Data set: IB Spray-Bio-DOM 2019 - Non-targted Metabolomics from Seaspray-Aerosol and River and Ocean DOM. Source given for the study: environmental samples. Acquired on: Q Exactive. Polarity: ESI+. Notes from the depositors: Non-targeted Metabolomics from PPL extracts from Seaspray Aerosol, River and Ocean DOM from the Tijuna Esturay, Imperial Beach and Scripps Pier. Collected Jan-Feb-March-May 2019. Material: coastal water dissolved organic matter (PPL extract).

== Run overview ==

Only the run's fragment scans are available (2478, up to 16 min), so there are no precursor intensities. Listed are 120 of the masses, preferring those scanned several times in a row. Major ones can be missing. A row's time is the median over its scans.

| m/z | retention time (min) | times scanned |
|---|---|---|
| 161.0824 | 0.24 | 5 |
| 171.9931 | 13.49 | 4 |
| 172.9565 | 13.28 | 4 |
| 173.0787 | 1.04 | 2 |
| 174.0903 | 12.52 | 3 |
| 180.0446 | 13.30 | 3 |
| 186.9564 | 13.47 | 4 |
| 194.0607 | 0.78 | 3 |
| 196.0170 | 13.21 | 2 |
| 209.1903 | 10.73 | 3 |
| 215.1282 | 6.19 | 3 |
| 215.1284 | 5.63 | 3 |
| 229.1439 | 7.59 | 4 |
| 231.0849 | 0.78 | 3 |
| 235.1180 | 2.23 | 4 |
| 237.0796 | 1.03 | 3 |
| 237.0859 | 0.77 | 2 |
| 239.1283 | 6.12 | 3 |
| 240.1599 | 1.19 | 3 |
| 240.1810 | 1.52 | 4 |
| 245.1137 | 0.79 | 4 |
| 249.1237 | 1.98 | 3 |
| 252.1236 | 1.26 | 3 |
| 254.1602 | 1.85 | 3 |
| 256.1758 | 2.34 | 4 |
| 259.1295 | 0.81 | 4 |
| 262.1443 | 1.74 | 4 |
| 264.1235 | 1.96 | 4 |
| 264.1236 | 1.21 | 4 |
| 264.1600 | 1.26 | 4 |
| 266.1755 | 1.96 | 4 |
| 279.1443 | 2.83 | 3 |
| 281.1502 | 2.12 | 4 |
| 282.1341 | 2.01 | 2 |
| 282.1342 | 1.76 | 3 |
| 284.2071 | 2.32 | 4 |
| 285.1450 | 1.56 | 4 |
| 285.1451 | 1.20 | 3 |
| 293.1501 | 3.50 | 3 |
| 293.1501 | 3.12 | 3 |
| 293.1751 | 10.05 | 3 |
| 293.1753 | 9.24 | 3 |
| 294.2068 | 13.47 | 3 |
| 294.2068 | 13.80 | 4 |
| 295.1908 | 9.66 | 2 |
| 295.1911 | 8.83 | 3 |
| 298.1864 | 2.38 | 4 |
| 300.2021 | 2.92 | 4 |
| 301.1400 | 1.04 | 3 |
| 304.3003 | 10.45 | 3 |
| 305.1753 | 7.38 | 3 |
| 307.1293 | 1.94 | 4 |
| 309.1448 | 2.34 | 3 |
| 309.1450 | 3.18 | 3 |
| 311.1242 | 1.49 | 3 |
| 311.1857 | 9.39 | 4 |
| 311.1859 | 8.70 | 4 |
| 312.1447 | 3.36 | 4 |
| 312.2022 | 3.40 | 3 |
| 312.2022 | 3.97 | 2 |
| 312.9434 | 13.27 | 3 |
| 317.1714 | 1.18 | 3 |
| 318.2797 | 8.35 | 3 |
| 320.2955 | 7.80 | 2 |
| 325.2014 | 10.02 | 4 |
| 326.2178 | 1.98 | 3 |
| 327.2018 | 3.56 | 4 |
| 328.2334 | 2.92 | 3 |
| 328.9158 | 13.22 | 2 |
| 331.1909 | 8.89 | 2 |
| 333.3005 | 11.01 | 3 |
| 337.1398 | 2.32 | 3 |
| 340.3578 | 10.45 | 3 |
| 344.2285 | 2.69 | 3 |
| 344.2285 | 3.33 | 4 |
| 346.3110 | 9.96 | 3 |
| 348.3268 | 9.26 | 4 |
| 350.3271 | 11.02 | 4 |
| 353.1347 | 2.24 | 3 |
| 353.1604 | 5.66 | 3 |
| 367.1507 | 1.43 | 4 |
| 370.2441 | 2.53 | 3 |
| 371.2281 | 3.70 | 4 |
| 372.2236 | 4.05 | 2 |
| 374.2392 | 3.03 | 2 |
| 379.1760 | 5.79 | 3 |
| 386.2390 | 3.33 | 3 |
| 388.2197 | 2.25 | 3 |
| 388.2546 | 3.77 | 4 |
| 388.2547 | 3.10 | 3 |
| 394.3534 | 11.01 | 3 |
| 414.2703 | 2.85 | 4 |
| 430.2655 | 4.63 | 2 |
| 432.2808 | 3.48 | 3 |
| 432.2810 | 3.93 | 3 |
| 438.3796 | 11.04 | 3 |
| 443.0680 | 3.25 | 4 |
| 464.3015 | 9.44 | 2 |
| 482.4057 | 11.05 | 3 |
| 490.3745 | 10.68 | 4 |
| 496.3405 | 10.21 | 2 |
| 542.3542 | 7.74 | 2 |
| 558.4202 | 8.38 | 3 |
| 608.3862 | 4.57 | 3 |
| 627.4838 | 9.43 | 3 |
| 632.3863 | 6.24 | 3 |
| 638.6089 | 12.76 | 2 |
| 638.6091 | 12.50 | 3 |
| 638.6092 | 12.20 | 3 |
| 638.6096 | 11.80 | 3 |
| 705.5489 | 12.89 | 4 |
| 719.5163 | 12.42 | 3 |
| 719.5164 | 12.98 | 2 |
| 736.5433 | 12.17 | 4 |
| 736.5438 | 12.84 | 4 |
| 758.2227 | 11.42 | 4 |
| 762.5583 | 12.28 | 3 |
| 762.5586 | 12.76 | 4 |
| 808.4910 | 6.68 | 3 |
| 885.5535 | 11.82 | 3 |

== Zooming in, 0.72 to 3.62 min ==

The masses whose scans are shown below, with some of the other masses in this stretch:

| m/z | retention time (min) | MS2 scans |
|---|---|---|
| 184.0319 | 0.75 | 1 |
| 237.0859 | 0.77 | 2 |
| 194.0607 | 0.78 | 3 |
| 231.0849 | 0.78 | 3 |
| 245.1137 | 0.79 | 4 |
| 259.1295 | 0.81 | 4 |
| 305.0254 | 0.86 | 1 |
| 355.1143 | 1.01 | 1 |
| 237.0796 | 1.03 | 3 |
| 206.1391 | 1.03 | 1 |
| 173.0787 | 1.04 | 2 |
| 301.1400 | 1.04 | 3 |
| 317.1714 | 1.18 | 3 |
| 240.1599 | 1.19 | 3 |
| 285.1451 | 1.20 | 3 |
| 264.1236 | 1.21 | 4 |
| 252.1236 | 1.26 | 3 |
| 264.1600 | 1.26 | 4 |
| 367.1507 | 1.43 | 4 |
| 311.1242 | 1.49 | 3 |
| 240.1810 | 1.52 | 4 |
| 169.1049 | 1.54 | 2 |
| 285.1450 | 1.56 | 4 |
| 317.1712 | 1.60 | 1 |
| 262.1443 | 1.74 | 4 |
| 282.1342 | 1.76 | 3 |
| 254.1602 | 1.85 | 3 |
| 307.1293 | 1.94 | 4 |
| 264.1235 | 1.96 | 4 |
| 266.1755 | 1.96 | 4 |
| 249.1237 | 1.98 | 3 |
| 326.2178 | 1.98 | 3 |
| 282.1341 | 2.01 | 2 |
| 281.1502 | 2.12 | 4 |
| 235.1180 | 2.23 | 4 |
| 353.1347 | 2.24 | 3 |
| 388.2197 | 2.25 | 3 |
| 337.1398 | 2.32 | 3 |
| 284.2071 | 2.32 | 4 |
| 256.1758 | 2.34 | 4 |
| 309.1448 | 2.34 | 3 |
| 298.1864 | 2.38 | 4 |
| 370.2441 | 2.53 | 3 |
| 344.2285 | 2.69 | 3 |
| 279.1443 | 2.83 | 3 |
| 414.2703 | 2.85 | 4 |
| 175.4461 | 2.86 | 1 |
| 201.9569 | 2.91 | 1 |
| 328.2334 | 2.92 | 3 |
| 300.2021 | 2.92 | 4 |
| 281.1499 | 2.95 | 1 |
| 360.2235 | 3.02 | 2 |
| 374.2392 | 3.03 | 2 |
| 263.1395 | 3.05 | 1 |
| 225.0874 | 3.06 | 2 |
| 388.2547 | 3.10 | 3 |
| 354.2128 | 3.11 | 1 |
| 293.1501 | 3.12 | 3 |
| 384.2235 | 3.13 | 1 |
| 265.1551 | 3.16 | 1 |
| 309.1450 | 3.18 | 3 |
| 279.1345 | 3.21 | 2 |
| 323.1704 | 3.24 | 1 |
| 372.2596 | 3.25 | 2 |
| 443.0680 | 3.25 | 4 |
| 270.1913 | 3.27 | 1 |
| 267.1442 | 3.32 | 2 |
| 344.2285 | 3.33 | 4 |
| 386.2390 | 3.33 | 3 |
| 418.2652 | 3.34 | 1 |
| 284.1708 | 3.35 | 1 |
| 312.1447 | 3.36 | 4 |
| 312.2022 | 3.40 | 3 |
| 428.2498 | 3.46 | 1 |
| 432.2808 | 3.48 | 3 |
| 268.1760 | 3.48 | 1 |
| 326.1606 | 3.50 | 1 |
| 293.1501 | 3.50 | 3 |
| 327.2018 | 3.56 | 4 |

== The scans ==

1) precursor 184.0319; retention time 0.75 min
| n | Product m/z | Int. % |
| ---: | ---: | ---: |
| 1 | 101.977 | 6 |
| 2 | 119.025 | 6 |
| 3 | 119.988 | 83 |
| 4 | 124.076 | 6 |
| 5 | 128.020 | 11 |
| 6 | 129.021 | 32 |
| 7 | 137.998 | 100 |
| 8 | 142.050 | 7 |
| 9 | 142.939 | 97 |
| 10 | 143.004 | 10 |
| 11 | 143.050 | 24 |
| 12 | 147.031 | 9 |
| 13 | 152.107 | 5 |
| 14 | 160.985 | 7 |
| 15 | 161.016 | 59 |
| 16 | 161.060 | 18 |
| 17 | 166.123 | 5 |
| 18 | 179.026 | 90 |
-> No annotation.

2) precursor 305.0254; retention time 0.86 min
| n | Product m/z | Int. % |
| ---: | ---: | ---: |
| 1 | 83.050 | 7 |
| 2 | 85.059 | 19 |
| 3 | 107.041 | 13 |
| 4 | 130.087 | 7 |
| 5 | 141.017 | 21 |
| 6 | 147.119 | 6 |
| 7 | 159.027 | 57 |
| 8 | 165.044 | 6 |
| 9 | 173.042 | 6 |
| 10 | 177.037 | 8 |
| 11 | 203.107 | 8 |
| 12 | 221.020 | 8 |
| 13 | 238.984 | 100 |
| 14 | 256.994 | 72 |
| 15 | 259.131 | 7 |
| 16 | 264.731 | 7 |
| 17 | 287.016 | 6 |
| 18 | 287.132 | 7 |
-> Fragments with one fitting formula: 83.050 C5H7O+.

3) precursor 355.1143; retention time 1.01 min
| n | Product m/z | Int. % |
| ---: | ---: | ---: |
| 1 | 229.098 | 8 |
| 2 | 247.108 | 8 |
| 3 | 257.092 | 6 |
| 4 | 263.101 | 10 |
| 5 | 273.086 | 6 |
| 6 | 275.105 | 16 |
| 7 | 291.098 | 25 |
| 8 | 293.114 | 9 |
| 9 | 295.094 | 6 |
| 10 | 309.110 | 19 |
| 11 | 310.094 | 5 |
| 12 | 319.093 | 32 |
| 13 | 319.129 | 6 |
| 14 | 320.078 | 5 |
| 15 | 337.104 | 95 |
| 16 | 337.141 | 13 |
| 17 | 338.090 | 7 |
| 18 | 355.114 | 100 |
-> C15H19N2O8+; most likely C15H18N2O8 as [M+H]+. No structure assigned. (p = 0.84).
Fragment ions: 355.114 C15H19N2O8+ (precursor); 337.104 C15H17N2O7+ (loss of H2O); 320.078 C15H14NO7+ (loss of H2O + NH3); 319.093 C15H15N2O6+ (loss of 2 H2O); 310.094 C14H16NO7+ (loss of CH3NO); 293.114 C14H17N2O5+ (loss of CH2O3); 291.098 C14H15N2O5+ (loss of CH2O2 + H2O); 257.092 C14H13N2O3+; 247.108 C13H15N2O3+ (loss of C2H4O5); 229.098 C13H13N2O2+ (loss of C2H6O6)

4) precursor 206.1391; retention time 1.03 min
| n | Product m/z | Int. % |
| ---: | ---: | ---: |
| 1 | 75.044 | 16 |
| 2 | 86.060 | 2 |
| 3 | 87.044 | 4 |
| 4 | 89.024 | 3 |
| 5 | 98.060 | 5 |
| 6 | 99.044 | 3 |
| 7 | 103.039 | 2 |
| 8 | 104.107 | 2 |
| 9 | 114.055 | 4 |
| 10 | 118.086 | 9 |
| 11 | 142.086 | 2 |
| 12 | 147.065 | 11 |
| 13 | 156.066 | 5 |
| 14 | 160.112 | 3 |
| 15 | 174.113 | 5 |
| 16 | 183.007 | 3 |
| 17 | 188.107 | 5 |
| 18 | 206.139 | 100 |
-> The ion is C9H20NO4+. (p = 0.98).
Fragment ions: 206.139 C9H20NO4+ (precursor); 174.113 C8H16NO3+ (loss of CH4O); 147.065 C6H11O4+ (loss of C3H9N); 142.086 C7H12NO2+; 118.086 C5H12NO2+ (loss of C4H8O2); 104.107 C5H14NO+ (loss of C4H6O3); 103.039 C4H7O3+ (loss of C5H13NO); 99.044 C5H7O2+; 98.060 C5H8NO+; 89.024 C3H5O3+ (loss of C6H15NO); 87.044 C4H7O2+ (loss of C5H13NO2); 86.060 C4H8NO+ (loss of C5H12O3); 75.044 C3H7O2+ (loss of C6H13NO2)

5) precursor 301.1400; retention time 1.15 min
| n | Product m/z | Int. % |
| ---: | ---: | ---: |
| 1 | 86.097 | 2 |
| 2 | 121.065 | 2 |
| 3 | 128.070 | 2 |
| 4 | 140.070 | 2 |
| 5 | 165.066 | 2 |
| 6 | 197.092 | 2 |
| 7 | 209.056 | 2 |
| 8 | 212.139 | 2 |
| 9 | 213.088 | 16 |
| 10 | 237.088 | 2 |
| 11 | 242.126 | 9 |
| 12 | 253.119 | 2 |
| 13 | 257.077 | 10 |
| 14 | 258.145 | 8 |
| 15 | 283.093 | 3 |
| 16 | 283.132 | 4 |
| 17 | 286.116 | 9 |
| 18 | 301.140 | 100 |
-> C13H21N2O6+; most likely C13H20N2O6 as [M+H]+. No structure assigned. (p = 0.93).
Fragment ions: 301.140 C13H21N2O6+ (precursor); 286.116 C12H18N2O6+•; 257.077 C10H13N2O6+ (loss of C3H8); 253.119 C12H17N2O4+ (loss of CH4O2); 242.126 C11H18N2O4+•; 237.088 C11H13N2O4+; 213.088 C9H13N2O4+ (loss of C4H8O2); 197.092 C9H13N2O3+ (loss of C4H8O3); 165.066 C8H9N2O2+ (loss of C5H12O4); 140.070 C7H10NO2+ (loss of C6H11NO4); 128.070 C6H10NO2+ (loss of C7H11NO4); 121.065 C8H9O+ (loss of C5H12N2O5); 86.097 C5H12N+

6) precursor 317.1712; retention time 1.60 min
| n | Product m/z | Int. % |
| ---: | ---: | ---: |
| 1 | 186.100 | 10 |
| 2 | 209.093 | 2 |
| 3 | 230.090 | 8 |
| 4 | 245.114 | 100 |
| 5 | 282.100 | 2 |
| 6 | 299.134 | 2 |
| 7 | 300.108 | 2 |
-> C14H25N2O6+; most likely C14H24N2O6 as [M+H]+. No structure assigned. (p = 0.71). Likely class: Carboxylic acids and derivatives.
Fragment ions: 245.114 C10H17N2O5+ (loss of C4H8O)

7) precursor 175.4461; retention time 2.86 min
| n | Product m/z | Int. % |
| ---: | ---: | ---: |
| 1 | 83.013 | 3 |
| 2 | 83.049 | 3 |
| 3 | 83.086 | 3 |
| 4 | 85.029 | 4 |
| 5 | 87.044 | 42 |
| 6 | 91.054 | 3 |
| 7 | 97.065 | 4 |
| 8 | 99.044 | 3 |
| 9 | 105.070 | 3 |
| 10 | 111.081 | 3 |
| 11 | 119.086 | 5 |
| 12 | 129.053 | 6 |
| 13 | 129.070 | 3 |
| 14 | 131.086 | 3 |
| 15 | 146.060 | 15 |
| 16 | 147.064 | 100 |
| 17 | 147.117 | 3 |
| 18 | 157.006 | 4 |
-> No annotation.

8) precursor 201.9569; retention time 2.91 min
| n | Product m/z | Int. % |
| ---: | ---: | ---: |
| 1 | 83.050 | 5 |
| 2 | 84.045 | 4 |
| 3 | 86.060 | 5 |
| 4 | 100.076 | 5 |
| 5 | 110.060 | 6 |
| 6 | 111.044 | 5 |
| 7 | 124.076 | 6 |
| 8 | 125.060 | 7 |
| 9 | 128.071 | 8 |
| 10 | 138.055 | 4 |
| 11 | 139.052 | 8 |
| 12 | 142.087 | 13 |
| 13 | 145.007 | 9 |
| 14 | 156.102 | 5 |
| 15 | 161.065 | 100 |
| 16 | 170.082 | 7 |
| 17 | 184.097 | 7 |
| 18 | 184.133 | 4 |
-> No confident match or formula.

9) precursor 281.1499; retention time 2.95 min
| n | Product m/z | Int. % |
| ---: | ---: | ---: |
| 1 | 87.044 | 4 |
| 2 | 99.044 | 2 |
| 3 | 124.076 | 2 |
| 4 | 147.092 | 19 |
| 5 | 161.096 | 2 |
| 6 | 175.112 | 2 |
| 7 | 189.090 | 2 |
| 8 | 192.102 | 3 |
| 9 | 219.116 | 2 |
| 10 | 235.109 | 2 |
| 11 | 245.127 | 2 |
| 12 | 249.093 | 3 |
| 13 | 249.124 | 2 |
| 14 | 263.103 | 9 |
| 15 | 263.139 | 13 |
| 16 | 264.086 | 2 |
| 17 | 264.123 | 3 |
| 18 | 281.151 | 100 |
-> The ion is C14H21N2O4+. (p = 0.94).
Fragment ions: 281.151 C14H21N2O4+ (precursor); 264.123 C14H18NO4+ (loss of NH3); 263.139 C14H19N2O3+ (loss of H2O); 249.124 C13H17N2O3+ (loss of CH4O); 235.109 C12H15N2O3+ (loss of C2H6O); 192.102 C11H14NO2+ (loss of C3H7NO2); 175.112 C12H15O+ (loss of C2H6N2O3); 161.096 C11H13O+ (loss of C3H8N2O3); 147.092 C9H11N2+ (loss of C5H10O4); 124.076 C7H10NO+ (loss of C7H11NO3); 99.044 C5H7O2+ (loss of C9H14N2O2); 87.044 C4H7O2+ (loss of C10H14N2O2)

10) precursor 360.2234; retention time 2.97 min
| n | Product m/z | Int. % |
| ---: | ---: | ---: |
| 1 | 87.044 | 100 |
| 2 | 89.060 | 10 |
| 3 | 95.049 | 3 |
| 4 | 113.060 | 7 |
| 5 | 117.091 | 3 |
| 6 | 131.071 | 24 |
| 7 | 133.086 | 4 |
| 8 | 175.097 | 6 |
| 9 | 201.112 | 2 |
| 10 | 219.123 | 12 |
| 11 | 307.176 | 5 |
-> The ion is C14H34NO9+. Another ion of the same compound would help confirm this. (p = 0.93).
Fragment ions: 307.176 C14H27O7+ (loss of 2 H2O + NH3); 175.097 C8H15O4+; 131.071 C6H11O3+; 113.060 C6H9O2+; 89.060 C4H9O2+; 87.044 C4H7O2+

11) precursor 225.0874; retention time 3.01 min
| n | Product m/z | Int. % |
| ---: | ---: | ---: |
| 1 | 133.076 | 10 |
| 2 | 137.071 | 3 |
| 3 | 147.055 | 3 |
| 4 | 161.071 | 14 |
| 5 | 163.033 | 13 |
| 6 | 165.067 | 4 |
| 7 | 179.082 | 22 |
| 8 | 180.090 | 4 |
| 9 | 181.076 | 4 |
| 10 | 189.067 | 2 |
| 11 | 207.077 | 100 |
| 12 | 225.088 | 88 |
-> C10H13N2O4+; most likely C10H12N2O4 as [M+H]+. No structure assigned. (p = 0.95).
Fragment ions: 225.088 C10H13N2O4+ (precursor); 207.077 C10H11N2O3+ (loss of H2O); 179.082 C9H11N2O2+ (loss of CH2O2); 165.067 C8H9N2O2+ (loss of C2H4O2); 161.071 C9H9N2O+ (loss of CH2O2 + H2O)
Ranked candidates for C10H12N2O4 [M+H]+: 3-[5-(2-carboxyethyl)pyrazin-2-yl]propanoic acid, O=C(O)CCc1cnc(CCC(=O)O)cn1 (0.28); other (0.72)

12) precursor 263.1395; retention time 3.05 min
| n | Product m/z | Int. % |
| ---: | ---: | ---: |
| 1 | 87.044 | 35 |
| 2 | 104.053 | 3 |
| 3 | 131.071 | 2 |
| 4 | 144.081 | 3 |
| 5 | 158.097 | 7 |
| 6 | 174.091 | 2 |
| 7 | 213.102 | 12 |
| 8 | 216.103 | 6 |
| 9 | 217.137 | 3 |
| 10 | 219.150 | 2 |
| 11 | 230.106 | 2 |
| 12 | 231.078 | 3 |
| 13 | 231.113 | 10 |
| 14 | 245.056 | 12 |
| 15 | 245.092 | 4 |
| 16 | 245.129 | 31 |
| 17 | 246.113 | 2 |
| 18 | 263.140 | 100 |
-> The ion is C14H19N2O3+. (p = 0.99).
Fragment ions: 263.140 C14H19N2O3+ (precursor); 246.113 C14H16NO3+ (loss of NH3); 245.129 C14H17N2O2+ (loss of H2O); 231.113 C13H15N2O2+ (loss of CH4O); 219.150 C13H19N2O+ (loss of CO2); 216.103 C13H14NO2+ (loss of CH5NO); 213.102 C13H13N2O+; 174.091 C11H12NO+ (loss of C3H7NO2); 158.097 C11H12N+ (loss of C3H7NO3); 144.081 C10H10N+ (loss of C4H9NO3); 131.071 C6H11O3+ (loss of C8H8N2); 87.044 C4H7O2+ (loss of C10H12N2O)

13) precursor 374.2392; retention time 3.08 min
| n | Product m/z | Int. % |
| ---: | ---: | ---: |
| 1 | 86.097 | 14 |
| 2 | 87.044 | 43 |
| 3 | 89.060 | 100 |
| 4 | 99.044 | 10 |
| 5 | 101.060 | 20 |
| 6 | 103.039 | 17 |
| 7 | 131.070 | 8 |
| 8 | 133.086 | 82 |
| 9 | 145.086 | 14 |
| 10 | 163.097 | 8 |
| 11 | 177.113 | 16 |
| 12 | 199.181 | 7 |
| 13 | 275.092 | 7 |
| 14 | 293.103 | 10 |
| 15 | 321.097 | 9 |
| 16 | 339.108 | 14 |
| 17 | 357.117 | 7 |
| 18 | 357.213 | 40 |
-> C15H36NO9+; most likely C15H32O9 as [M+NH4]+. No structure assigned. (p = 0.97).
Fragment ions: 357.213 C15H33O9+ (loss of NH3); 177.113 C8H17O4+; 163.097 C7H15O4+; 145.086 C7H13O3+; 131.070 C6H11O3+; 103.039 C4H7O3+; 101.060 C5H9O2+; 99.044 C5H7O2+; 89.060 C4H9O2+; 87.044 C4H7O2+

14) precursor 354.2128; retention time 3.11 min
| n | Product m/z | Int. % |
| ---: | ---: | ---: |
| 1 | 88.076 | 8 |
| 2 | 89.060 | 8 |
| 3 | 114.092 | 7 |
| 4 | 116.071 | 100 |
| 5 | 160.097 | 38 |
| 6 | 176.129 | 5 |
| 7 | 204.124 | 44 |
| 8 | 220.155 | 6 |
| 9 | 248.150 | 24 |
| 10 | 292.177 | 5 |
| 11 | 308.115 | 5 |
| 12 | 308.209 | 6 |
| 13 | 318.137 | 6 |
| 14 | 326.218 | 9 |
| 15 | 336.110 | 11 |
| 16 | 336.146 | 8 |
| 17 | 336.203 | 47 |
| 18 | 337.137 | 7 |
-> C15H32NO8+; most likely C15H31NO8 as [M+H]+. No structure assigned. (p = 0.93).
Fragment ions: 336.203 C15H30NO7+ (loss of H2O); 326.218 C14H32NO7+ (loss of CO); 292.177 C13H26NO6+ (loss of C2H6O2); 248.150 C11H22NO5+ (loss of C4H10O3); 220.155 C10H22NO4+ (loss of C5H10O4); 204.124 C9H18NO4+ (loss of C6H14O4); 176.129 C8H18NO3+ (loss of C7H14O5); 160.097 C7H14NO3+ (loss of C8H18O5); 116.071 C5H10NO2+; 114.092 C6H12NO+; 89.060 C4H9O2+; 88.076 C4H10NO+

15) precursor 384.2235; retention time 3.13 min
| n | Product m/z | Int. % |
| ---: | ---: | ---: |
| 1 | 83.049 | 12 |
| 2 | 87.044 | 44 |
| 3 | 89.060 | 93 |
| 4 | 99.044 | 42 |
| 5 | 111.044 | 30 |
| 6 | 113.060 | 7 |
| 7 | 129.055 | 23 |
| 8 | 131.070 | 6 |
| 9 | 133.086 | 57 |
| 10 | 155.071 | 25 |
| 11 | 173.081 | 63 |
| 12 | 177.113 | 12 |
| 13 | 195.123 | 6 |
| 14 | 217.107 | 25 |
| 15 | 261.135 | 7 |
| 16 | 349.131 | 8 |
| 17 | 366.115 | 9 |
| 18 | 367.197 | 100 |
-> C16H34NO9+; most likely C16H30O9 as [M+NH4]+. No structure assigned. (p = 0.93).
Fragment ions: 367.197 C16H31O9+ (loss of NH3); 195.123 C8H19O5+ (loss of C8H15NO4); 177.113 C8H17O4+; 173.081 C8H13O4+; 155.071 C8H11O3+; 131.070 C6H11O3+; 129.055 C6H9O3+; 113.060 C6H9O2+; 111.044 C6H7O2+; 99.044 C5H7O2+; 89.060 C4H9O2+; 87.044 C4H7O2+; 83.049 C5H7O+
Ranked candidates for C16H30O9 [M+NH4]+: OCCOCCOCCOCCOCCOC1COC2C(O)COC12 (in silico) (0.17); other (0.83)

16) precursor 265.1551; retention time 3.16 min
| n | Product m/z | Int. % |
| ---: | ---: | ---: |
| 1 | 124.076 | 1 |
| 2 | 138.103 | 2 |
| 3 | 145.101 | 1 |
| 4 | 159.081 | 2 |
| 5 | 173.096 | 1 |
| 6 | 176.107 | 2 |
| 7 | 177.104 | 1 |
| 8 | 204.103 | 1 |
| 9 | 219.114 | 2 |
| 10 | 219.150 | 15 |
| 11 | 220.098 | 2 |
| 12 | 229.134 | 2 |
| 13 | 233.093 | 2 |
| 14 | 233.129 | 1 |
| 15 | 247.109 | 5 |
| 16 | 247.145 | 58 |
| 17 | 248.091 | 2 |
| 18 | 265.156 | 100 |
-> The ion is C14H21N2O3+. (p = 1.00).
Fragment ions: 265.156 C14H21N2O3+ (precursor); 247.145 C14H19N2O2+ (loss of H2O); 219.150 C13H19N2O+ (loss of CH2O2)

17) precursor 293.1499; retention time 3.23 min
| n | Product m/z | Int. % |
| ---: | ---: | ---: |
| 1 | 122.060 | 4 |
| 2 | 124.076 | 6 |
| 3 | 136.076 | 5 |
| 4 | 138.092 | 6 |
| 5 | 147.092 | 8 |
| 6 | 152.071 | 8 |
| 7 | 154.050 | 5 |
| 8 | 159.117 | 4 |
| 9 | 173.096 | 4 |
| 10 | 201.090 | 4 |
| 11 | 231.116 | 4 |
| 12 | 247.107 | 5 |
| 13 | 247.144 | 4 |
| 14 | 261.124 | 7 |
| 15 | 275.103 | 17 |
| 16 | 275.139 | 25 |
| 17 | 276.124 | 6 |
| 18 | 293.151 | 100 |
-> The ion is C15H21N2O4+. (p = 0.99).
Fragment ions: 293.151 C15H21N2O4+ (precursor); 276.124 C15H18NO4+ (loss of NH3); 275.139 C15H19N2O3+ (loss of H2O); 261.124 C14H17N2O3+ (loss of CH4O); 247.144 C14H19N2O2+ (loss of CH2O2); 247.107 C13H15N2O3+ (loss of C2H6O); 173.096 C12H13O+ (loss of C3H8N2O3); 159.117 C12H15+ (loss of C3H6N2O4); 154.050 C7H8NO3+ (loss of C8H13NO); 152.071 C8H10NO2+ (loss of C7H11NO2); 147.092 C9H11N2+ (loss of C6H10O4); 138.092 C8H12NO+ (loss of C7H9NO3); 136.076 C8H10NO+ (loss of C7H11NO3); 124.076 C7H10NO+ (loss of C8H11NO3); 122.060 C7H8NO+ (loss of C8H13NO3)

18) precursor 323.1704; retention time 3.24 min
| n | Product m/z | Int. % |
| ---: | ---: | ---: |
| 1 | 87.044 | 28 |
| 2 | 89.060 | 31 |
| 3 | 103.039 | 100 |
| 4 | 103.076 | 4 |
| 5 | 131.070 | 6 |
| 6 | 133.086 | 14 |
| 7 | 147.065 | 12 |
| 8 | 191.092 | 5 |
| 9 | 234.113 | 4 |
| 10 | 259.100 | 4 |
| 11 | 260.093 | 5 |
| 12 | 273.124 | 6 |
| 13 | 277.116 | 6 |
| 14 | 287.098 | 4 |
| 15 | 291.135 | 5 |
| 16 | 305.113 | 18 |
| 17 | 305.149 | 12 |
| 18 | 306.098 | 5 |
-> C14H27O8+; most likely C14H26O8 as [M+H]+. No structure assigned. (p = 0.75).
Fragment ions: 191.092 C8H15O5+ (loss of C6H12O3); 147.065 C6H11O4+ (loss of C8H16O4); 131.070 C6H11O3+ (loss of C8H16O5); 103.076 C5H11O2+; 103.039 C4H7O3+; 89.060 C4H9O2+; 87.044 C4H7O2+
Ranked candidates for C14H26O8 [M+H]+: 1,4,7,10,13,16,19-heptaoxacyclohenicosan-2-one, O=C1COCCOCCOCCOCCOCCOCCO1 (0.16); other (0.84)

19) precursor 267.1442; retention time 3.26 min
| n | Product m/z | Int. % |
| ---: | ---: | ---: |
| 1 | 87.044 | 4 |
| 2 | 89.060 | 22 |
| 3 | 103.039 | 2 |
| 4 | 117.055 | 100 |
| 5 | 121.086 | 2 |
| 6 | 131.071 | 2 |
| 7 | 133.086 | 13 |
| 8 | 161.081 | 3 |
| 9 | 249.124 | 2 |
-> The ion is C11H23O7+. (p = 1.00). Likely class: Carboxylic acids and derivatives.
Fragment ions: 117.055 C5H9O3+ (loss of C6H14O4); 89.060 C4H9O2+ (loss of C7H14O5)

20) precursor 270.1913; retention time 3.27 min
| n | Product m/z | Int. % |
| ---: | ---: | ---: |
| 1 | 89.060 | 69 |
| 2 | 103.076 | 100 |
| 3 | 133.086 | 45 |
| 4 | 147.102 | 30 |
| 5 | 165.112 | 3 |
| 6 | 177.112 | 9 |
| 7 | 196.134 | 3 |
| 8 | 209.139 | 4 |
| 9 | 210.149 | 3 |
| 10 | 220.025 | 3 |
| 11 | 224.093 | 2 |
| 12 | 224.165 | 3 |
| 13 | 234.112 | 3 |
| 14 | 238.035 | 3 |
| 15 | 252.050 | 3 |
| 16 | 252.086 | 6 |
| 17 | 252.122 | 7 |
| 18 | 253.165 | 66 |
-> C11H24O6, seen as [M+NH4]+; assigned to 2,5,8,11,14-Pentaoxahexadecan-16-ol, COCCOCCOCCOCCOCCO. (p = 0.94). Likely class: Organooxygen compounds.
Fragment ions: 253.165 C11H25O6+ (loss of NH3); 209.139 C9H21O5+ (loss of C2H7NO); 177.112 C8H17O4+; 147.102 C7H15O3+ (*CCOCCOCCOC); 103.076 C5H11O2+ (*CCOCCOC); 89.060 C4H9O2+
Ranked candidates for C11H24O6 [M+NH4]+: 2,5,8,11,14-Pentaoxahexadecan-16-ol, COCCOCCOCCOCCOCCO (0.94); other (0.06)

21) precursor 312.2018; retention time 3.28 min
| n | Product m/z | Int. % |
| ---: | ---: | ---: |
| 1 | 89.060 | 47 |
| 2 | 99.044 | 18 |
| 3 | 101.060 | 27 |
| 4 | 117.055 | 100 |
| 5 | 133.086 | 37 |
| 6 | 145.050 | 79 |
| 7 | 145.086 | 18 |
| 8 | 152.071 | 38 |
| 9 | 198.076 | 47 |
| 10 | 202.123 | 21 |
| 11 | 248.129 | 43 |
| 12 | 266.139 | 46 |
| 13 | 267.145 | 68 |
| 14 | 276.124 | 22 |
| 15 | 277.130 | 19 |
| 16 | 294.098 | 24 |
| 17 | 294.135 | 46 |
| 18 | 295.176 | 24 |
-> The ion is C13H30NO7+. (p = 0.99).
Fragment ions: 295.176 C13H27O7+ (loss of NH3); 267.145 C11H23O7+ (loss of C2H7N); 152.071 C8H10NO2+; 145.086 C7H13O3+; 145.050 C6H9O4+; 117.055 C5H9O3+; 101.060 C5H9O2+; 99.044 C5H7O2+; 89.060 C4H9O2+

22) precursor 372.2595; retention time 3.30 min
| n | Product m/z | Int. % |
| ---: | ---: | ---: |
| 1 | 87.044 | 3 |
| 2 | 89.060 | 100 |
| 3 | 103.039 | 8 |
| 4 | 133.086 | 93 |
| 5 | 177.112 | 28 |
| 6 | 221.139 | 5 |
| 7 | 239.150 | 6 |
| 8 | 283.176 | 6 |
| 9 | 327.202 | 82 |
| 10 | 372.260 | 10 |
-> C16H38NO8+; most likely C16H34O8 as [M+NH4]+. No structure assigned. (p = 0.95).
Fragment ions: 372.260 C16H38NO8+ (precursor); 327.202 C14H31O8+ (loss of C2H7N); 283.176 C12H27O7+ (loss of C4H11NO); 239.150 C10H23O6+ (loss of C6H15NO2); 177.112 C8H17O4+; 103.039 C4H7O3+; 89.060 C4H9O2+
Ranked candidates for C16H34O8 [M+NH4]+: CCOCCOCCOCCOCCOCCOCCOCCO (0.20); other (0.80)

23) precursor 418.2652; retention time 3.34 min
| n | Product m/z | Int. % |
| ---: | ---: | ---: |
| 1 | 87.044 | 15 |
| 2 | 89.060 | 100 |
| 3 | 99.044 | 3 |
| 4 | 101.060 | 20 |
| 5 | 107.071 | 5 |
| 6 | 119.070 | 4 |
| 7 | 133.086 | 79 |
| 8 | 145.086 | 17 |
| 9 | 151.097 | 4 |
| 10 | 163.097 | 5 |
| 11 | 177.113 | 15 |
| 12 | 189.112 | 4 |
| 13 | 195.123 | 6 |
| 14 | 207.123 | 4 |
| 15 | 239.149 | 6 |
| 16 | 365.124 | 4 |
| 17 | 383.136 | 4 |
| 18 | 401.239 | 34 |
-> C17H40NO10+; most likely C17H36O10 as [M+NH4]+. No structure assigned. (p = 0.99). Likely class: Glycerolipids.
Fragment ions: 401.239 C17H37O10+ (loss of NH3); 239.149 C10H23O6+ (loss of C7H17NO4); 195.123 C8H19O5+; 189.112 C9H17O4+; 177.113 C8H17O4+; 163.097 C7H15O4+; 145.086 C7H13O3+; 107.071 C4H11O3+; 101.060 C5H9O2+; 89.060 C4H9O2+; 87.044 C4H7O2+
Ranked candidates for C17H36O10 [M+NH4]+: OCCOCCOCCOCCOCCOCC(O)COCCOCCO (in silico) (0.08); OCCOCCOCCOCCOCC(O)COCCOCCOCCO (in silico) (0.07); other (0.85)

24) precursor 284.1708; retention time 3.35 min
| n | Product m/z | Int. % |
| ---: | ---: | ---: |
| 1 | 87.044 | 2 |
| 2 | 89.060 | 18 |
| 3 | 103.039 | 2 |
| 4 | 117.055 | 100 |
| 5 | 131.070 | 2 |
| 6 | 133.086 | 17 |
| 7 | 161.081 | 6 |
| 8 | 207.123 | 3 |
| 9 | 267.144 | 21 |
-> [M+NH4]+ of C11H22O7; best candidate, uncertain: COC(=O)COCCOCCOCCOCCO. (p = 0.69). Likely class: Carboxylic acids and derivatives.
Fragment ions: 267.144 C11H23O7+ (loss of NH3); 117.055 C5H9O3+; 89.060 C4H9O2+ (loss of C7H17NO5)
Ranked candidates for C11H22O7 [M+NH4]+: COC(=O)COCCOCCOCCOCCO (0.69); other (0.31)

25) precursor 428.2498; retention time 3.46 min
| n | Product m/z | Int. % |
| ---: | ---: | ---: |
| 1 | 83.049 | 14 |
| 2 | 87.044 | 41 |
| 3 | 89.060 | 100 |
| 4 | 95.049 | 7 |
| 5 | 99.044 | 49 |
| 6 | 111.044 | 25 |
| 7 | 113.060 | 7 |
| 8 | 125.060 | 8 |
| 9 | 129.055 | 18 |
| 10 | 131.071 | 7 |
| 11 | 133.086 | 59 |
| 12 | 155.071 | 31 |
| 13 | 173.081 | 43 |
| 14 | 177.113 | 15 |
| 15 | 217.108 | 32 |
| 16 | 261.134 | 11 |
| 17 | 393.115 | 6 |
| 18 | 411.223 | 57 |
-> C18H38NO10+; most likely C18H34O10 as [M+NH4]+. No structure assigned. (p = 0.98).
Fragment ions: 411.223 C18H35O10+ (loss of NH3); 217.108 C10H17O5+; 177.113 C8H17O4+; 173.081 C8H13O4+; 155.071 C8H11O3+; 131.071 C6H11O3+; 129.055 C6H9O3+; 125.060 C7H9O2+; 113.060 C6H9O2+; 111.044 C6H7O2+; 99.044 C5H7O2+; 95.049 C6H7O+; 89.060 C4H9O2+; 87.044 C4H7O2+; 83.049 C5H7O+

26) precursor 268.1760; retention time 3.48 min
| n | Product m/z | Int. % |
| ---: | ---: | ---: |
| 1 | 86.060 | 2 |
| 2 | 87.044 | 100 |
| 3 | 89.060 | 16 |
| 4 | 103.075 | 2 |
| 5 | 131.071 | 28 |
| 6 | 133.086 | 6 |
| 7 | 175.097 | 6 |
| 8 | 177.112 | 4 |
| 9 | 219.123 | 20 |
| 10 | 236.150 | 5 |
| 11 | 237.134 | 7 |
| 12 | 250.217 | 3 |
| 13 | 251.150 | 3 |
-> C11H26NO6+; most likely C11H22O6 as [M+NH4]+. No structure assigned. (p = 0.98).
Fragment ions: 237.134 C10H21O6+ (loss of CH5N); 236.150 C10H22NO5+ (loss of CH4O); 219.123 C10H19O5+; 175.097 C8H15O4+; 131.071 C6H11O3+; 89.060 C4H9O2+ (loss of C7H17NO4); 87.044 C4H7O2+
Ranked candidates for C11H22O6 [M+NH4]+: methyl 3-[2-[2-(2-methoxyethoxy)ethoxy]ethoxy]propanoate, COCCOCCOCCOCCC(=O)OC (0.12); other (0.88)

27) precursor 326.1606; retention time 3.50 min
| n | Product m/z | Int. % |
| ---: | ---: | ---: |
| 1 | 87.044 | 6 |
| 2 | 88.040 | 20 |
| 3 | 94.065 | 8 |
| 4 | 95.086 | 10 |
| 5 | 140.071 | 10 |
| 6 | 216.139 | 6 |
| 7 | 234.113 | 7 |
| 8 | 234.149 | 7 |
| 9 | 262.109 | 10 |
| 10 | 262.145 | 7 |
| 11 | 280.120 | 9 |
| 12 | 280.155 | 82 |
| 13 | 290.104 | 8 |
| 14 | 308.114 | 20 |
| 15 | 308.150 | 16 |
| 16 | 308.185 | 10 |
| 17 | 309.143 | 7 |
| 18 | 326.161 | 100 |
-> C16H24NO6+; most likely C16H23NO6 as [M+H]+. No structure assigned. (p = 0.94).
Fragment ions: 326.161 C16H24NO6+ (precursor); 308.150 C16H22NO5+ (loss of H2O); 280.155 C15H22NO4+ (loss of CH2O2); 262.145 C15H20NO3+ (loss of CH2O2 + H2O); 234.149 C14H20NO2+ (loss of C2H4O4); 234.113 C13H16NO3+ (loss of C3H8O3); 216.139 C14H18NO+ (loss of C2H6O5); 140.071 C7H10NO2+ (loss of C9H14O4); 95.086 C7H11+; 94.065 C6H8N+; 88.040 C3H6NO2+; 87.044 C4H7O2+

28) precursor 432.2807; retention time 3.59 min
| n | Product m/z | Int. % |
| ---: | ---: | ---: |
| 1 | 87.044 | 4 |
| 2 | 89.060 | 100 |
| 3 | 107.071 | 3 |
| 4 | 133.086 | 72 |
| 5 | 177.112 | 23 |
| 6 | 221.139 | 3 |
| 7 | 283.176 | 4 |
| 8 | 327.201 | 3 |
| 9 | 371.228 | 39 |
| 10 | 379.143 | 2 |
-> [M+NH4]+ of C18H38O10, probably Nonaethylene glycol, OCCOCCOCCOCCOCCOCCOCCOCCOCCO. (p = 0.71). Likely class: Organooxygen compounds.
Fragment ions: 371.228 C16H35O9+ (*OCCOCCOCCOCCOCCOCCOCCOCCO); 177.112 C8H17O4+ (*CCOCCOCCOCCO); 89.060 C4H9O2+ (*CCOCCO); 87.044 C4H7O2+
Ranked candidates for C18H38O10 [M+NH4]+: Nonaethylene glycol, OCCOCCOCCOCCOCCOCCOCCOCCOCCO (0.71); other (0.29)

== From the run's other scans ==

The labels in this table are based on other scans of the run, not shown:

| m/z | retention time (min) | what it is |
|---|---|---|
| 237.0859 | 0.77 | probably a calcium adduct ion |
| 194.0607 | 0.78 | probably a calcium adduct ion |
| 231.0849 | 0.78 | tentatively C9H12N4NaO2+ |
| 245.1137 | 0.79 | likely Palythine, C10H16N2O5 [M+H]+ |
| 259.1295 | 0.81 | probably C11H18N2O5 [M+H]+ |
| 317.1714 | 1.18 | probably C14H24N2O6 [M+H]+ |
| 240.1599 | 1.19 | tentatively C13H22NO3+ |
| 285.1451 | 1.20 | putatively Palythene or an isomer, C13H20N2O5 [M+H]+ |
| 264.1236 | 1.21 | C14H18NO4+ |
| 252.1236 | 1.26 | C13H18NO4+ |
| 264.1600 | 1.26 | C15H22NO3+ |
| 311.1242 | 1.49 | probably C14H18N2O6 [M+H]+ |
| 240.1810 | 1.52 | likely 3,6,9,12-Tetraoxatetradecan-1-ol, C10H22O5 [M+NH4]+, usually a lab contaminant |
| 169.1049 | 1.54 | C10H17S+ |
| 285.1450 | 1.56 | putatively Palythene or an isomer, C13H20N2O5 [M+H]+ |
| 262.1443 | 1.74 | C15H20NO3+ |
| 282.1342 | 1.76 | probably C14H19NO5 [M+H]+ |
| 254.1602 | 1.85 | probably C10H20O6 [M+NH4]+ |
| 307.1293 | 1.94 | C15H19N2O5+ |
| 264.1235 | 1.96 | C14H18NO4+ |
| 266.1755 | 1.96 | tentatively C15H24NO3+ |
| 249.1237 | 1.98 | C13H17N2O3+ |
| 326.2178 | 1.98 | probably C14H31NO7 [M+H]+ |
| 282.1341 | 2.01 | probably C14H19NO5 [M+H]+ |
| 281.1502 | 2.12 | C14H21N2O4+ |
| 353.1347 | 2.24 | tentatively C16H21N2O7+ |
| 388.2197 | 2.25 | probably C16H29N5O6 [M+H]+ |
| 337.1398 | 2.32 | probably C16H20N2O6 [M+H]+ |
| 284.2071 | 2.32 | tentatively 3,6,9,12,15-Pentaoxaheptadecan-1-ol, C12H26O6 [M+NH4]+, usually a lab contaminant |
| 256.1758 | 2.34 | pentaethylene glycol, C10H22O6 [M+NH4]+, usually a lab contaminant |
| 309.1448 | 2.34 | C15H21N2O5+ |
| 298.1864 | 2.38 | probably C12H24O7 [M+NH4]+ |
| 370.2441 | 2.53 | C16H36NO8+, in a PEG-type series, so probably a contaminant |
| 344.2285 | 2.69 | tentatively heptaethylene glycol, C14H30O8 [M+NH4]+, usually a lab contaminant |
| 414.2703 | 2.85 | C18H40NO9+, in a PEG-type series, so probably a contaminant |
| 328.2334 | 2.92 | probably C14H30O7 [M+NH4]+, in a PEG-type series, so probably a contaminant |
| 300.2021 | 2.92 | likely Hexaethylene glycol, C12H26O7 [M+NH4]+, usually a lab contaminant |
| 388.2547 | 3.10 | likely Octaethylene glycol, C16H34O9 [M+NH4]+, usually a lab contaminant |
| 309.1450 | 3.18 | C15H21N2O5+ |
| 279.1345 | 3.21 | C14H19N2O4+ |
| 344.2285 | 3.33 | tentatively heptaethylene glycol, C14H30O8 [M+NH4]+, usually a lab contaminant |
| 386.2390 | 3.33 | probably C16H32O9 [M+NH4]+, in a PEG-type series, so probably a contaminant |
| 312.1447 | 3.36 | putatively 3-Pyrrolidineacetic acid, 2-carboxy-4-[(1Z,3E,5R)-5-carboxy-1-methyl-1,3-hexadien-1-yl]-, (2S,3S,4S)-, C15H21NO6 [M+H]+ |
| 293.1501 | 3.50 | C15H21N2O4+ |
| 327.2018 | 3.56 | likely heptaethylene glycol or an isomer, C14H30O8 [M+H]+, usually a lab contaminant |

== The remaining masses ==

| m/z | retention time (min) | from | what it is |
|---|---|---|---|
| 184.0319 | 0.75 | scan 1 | unassigned |
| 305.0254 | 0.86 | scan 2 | unassigned |
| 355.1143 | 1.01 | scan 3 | probably C15H18N2O8 [M+H]+ |
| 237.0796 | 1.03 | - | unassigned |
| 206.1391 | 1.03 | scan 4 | C9H20NO4+ |
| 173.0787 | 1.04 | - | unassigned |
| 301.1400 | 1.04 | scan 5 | probably C13H20N2O6 [M+H]+ |
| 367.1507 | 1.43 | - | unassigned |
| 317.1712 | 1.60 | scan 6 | probably C14H24N2O6 [M+H]+ |
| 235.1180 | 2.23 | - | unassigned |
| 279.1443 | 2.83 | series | probably an ethoxylated polymer, one of a series 44.026 Da apart in neutral mass |
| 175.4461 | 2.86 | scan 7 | unassigned |
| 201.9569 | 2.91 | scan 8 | unassigned |
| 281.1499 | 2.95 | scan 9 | C14H21N2O4+ |
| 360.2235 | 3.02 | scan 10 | probably C14H34NO9+, in a PEG-type series, so probably a contaminant |
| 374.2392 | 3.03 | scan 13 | probably C15H32O9 [M+NH4]+, in a PEG-type series, so probably a contaminant |
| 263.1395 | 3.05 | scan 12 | C14H19N2O3+ |
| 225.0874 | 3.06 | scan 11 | probably C10H12N2O4 [M+H]+ |
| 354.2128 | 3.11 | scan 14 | probably C15H31NO8 [M+H]+, in a PEG-type series, so probably a contaminant |
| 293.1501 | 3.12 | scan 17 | C15H21N2O4+ |
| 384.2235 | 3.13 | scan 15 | probably C16H30O9 [M+NH4]+, in a PEG-type series, so probably a contaminant |
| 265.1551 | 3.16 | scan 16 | C14H21N2O3+ |
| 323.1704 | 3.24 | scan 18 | probably C14H26O8 [M+H]+, in a PEG-type series, so probably a contaminant |
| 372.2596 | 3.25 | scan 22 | probably C16H34O8 [M+NH4]+, in a PEG-type series, so probably a contaminant |
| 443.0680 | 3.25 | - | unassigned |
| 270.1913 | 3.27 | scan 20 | 2,5,8,11,14-Pentaoxahexadecan-16-ol, C11H24O6 [M+NH4]+, usually a lab contaminant |
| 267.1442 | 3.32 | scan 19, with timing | probably [M+H]+ of the molecule that gives 284.1708 (tentatively COC(=O)COCCOCCOCCOCCO), usually a lab contaminant |
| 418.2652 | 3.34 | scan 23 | probably C17H36O10 [M+NH4]+, in a PEG-type series, so probably a contaminant |
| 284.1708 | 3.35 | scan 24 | tentatively COC(=O)COCCOCCOCCOCCO, C11H22O7 [M+NH4]+, usually a lab contaminant |
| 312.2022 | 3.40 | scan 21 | C13H30NO7+, in a PEG-type series, so probably a contaminant |
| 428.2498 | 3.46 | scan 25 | probably C18H34O10 [M+NH4]+, in a PEG-type series, so probably a contaminant |
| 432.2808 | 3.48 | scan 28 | likely Nonaethylene glycol, C18H38O10 [M+NH4]+, usually a lab contaminant |
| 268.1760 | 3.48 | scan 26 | probably C11H22O6 [M+NH4]+, in a PEG-type series, so probably a contaminant |
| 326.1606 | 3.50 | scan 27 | probably C16H23NO6 [M+H]+ |

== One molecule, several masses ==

- At 3.35 min, 2 masses probably come from one molecule, tentatively COC(=O)COCCOCCOCCOCCO (C11H22O7), usually a lab contaminant: 284.1708 [M+NH4]+ and 267.1442 [M+H]+.